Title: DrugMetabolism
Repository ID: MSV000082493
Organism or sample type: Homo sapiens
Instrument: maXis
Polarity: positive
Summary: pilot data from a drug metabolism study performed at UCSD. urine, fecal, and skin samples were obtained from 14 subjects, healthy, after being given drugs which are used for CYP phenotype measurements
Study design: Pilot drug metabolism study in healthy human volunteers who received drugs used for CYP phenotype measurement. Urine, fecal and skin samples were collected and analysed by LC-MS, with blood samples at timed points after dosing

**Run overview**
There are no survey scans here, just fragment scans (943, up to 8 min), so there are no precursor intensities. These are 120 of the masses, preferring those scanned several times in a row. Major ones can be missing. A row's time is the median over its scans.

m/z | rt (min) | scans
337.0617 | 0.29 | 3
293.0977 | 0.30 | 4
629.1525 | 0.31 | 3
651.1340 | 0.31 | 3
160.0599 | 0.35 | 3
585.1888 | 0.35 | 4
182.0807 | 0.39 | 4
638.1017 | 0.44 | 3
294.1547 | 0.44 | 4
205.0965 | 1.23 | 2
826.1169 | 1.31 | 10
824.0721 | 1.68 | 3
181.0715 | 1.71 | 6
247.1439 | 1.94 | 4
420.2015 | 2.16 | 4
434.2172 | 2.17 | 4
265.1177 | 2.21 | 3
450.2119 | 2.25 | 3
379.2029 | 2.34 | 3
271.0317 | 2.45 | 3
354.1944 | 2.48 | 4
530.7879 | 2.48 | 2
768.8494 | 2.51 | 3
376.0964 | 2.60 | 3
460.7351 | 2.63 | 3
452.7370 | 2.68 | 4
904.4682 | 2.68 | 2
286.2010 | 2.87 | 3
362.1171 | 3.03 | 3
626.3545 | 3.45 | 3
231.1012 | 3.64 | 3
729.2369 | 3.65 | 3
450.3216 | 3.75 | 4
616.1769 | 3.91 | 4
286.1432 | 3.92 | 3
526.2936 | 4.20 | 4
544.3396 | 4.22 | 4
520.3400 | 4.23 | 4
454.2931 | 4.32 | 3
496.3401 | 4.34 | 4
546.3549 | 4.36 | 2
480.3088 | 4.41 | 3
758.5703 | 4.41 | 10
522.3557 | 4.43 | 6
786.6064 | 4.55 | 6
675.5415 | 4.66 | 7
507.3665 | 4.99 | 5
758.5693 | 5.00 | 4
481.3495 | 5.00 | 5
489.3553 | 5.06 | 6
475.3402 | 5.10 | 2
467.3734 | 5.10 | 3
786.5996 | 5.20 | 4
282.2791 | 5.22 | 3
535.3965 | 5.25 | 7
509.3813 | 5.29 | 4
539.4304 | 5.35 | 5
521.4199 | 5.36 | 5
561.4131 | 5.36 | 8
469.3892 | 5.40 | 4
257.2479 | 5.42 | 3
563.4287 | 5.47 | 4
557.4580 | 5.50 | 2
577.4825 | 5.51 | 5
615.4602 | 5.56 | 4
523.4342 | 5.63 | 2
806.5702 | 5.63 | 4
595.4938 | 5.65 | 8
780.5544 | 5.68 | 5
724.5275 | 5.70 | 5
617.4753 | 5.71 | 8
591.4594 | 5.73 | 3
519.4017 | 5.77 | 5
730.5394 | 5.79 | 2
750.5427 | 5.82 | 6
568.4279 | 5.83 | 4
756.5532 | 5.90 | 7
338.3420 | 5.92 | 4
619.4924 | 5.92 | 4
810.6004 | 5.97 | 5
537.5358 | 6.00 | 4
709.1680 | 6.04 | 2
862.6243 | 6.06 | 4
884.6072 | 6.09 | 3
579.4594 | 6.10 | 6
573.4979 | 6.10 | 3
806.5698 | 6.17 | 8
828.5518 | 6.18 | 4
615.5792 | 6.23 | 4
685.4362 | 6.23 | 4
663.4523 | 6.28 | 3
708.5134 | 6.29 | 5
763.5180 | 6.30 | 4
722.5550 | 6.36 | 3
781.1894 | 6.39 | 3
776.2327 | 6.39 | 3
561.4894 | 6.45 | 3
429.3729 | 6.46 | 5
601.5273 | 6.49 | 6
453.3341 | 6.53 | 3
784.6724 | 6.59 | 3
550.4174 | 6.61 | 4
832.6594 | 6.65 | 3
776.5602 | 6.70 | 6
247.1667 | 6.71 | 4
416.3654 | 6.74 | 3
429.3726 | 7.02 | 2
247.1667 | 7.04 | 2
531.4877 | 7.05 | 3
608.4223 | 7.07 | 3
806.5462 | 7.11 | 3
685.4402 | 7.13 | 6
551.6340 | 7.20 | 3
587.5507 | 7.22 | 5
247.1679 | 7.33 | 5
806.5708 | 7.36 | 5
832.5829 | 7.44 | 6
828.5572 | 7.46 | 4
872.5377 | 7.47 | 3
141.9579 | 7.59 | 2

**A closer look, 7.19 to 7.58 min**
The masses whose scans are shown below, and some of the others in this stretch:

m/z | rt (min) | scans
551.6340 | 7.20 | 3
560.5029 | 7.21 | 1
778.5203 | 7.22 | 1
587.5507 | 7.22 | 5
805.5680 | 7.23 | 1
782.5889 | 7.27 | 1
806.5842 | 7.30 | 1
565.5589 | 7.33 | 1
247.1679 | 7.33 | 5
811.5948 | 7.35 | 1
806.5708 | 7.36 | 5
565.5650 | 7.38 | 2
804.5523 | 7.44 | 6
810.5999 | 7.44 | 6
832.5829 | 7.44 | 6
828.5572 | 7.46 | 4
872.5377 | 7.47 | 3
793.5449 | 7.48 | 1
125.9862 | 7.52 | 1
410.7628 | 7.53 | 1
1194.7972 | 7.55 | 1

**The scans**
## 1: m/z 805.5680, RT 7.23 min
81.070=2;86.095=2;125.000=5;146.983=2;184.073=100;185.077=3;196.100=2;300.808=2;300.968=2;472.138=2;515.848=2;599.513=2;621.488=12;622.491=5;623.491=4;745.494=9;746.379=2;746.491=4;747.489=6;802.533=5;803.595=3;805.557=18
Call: Tentatively the lipid PC 34:3;O2 (C42H78NO10P, [M+NH4]+). (p = 0.56).
Peaks:
- 747.489 C38H72N2O10P+ (C4H10 lost)
- 184.073 C5H15NO4P+
- 125.000 C2H6O4P+

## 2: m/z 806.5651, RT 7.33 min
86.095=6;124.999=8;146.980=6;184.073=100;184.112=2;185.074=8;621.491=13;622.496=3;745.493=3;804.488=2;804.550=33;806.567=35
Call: Ion C46H81NO8P+, likely [M+H]+ of C46H80NO8P; structure open. (p = 0.92). Class: Glycerophospholipids.
Peaks:
- 806.567 C46H81NO8P+ (precursor)
- 184.073 C5H15NO4P+
- 124.999 C2H6O4P+

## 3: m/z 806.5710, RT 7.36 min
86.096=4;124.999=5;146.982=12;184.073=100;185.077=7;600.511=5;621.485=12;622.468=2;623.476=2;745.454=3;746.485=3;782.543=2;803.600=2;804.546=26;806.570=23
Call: Ion C46H81NO8P+, likely [M+H]+ of C46H80NO8P; structure open. (p = 0.91). Class: Glycerophospholipids.
Peaks:
- 806.570 C46H81NO8P+ (precursor)
- 600.511 C35H71NO4P+
- 184.073 C5H15NO4P+
- 124.999 C2H6O4P+
- 86.096 C5H12N+

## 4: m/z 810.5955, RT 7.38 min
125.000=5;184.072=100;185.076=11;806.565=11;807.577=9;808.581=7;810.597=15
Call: Lipid: PC 38:4 (C46H84NO8P, [M+H]+).
Peaks:
- 810.597 C46H85NO8P+ (precursor)
- 184.072 C5H15NO4P+
- 125.000 C2H6O4P+

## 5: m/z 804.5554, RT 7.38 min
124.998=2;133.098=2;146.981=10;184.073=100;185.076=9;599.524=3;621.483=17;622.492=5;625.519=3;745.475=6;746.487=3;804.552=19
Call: [M+H]+ of PC 38:7, C46H78NO8P. (p = 0.91).
Peaks:
- 804.552 C46H79NO8P+ (precursor)
- 745.475 C43H70O8P+ (C3H9N lost)
- 622.492 C37H69NO4P+
- 184.073 C5H15NO4P+

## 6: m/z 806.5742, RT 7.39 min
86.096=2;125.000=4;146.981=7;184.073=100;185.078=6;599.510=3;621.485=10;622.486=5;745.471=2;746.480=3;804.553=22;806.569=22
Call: Ion C46H81NO8P+, likely [M+H]+ of C46H80NO8P; structure open. (p = 0.94). Class: Glycerophospholipids.
Peaks:
- 806.569 C46H81NO8P+ (precursor)
- 184.073 C5H15NO4P+
- 125.000 C2H6O4P+

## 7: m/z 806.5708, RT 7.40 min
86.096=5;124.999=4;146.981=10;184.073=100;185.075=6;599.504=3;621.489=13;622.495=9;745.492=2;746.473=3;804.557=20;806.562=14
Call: Ion C46H81NO8P+, likely [M+H]+ of C46H80NO8P; structure open. (p = 0.94).
Peaks:
- 806.562 C46H81NO8P+ (precursor)
- 621.489 C44H63NO+•
- 184.073 C5H15NO4P+
- 124.999 C2H6O4P+
- 86.096 C5H12N+

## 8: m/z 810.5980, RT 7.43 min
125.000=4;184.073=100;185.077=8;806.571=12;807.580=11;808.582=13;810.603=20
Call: [M+H]+ of PC 38:4, C46H84NO8P (rule-based lipid annotation).
Peaks:
- 810.603 C46H85NO8P+ (precursor)
- 184.073 C5H15NO4P+

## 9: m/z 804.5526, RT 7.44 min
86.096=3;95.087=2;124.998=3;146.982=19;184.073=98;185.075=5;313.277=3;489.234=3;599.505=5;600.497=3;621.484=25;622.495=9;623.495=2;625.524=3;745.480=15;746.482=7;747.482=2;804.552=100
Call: [M+H]+ of PC 38:7, C46H78NO8P. (p = 0.94).
Peaks:
- 804.552 C46H79NO8P+ (precursor)
- 745.480 C43H70O8P+ (C3H9N lost)
- 184.073 C5H15NO4P+

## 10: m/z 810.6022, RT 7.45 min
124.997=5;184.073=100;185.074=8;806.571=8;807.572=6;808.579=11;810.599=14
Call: PC 38:4, C46H84NO8P, [M+H]+; phosphatidylcholine by its class-specific fragments.
Peaks:
- 810.599 C46H85NO8P+ (precursor)
- 184.073 C5H15NO4P+

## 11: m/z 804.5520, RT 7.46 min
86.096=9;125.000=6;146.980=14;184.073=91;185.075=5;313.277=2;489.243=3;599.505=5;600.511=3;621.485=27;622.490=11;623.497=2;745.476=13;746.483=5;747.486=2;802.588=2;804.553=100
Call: [M+H]+ of PC 38:7, C46H78NO8P. (p = 0.94).
Peaks:
- 804.553 C46H79NO8P+ (precursor)
- 745.476 C43H70O8P+ (C3H9N lost)
- 184.073 C5H15NO4P+
- 125.000 C2H6O4P+
- 86.096 C5H12N+

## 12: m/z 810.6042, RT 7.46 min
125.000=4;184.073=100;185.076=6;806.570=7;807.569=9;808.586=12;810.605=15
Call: Level 3: PC 38:4 | C46H84NO8P | [M+H]+.
Peaks:
- 810.605 C46H85NO8P+ (precursor)
- 184.073 C5H15NO4P+
- 125.000 C2H6O4P+

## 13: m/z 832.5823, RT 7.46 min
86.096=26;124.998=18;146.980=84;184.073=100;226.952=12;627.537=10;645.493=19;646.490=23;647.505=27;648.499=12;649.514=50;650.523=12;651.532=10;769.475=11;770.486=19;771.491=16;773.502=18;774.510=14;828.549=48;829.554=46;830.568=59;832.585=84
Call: Appears at about the same time as scan 4, and together they fit one molecule, C46H84NO8P, as [M+H]+ there and [M+Na]+ here. That would make the ion C46H84NNaO8P+.
Peaks:
- 832.585 C46H84NNaO8P+ (precursor)
- 646.490 C37H70NNaO4P+
- 146.980 C2H5NaO4P+
- 86.096 C5H12N+

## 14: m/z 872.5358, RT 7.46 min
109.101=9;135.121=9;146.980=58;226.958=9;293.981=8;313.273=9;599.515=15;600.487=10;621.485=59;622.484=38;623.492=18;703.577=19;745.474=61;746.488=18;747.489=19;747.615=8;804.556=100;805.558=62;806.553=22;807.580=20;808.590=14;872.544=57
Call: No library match. No formula scored well. Low-mass fragments fit 109.101 C8H13+.

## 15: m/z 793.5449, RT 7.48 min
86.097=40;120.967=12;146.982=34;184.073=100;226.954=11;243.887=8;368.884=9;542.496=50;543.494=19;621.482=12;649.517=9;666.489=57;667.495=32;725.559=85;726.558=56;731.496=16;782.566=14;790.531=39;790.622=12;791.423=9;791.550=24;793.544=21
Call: Tentative composition C42H79N2NaO8P+. This ion alone may not settle the call. (p = 0.61).
Peaks:
- 793.544 C42H79N2NaO8P+ (precursor)
- 731.496 C41H73NaO7P+ (CH6N2O lost)
- 667.495 C41H68N2O3P+
- 543.494 C33H67O5+
- 146.982 C2H5NaO4P+
- 86.097 C5H12N+

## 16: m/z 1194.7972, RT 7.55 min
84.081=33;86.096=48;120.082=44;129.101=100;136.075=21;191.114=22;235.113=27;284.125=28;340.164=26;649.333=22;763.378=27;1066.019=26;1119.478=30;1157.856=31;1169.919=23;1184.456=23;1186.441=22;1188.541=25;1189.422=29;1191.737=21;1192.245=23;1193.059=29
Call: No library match. No formula scored well. Low-mass fragments fit 86.096 C5H12N+, 84.081 C5H10N+.

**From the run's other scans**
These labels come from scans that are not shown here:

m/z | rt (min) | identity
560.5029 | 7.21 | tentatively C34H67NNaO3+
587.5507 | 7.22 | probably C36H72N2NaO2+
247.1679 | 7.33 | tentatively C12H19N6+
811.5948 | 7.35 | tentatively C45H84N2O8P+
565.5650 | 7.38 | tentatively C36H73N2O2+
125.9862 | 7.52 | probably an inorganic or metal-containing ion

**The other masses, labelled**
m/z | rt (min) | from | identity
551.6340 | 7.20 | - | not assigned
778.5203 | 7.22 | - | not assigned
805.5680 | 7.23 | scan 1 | tentatively PC 34:3;O2, C42H78NO10P [M+NH4]+
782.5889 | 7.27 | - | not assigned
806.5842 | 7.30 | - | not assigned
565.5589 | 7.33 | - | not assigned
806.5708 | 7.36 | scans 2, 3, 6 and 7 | probably C46H80NO8P [M+H]+
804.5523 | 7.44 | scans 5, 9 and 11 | PC 38:7, C46H78NO8P [M+H]+
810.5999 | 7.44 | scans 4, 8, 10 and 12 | PC 38:4, C46H84NO8P [M+H]+
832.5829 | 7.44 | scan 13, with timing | probably [M+Na]+ of the molecule that gives 810.5999 (PC 38:4)
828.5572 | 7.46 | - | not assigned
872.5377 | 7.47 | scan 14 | not assigned
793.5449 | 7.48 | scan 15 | tentatively C42H79N2NaO8P+
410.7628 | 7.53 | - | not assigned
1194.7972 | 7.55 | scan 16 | not assigned

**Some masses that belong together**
- At 7.44 min, 2 masses probably come from one molecule, PC 38:4 (C46H84NO8P): 810.5999 [M+H]+ and 832.5829 [M+Na]+.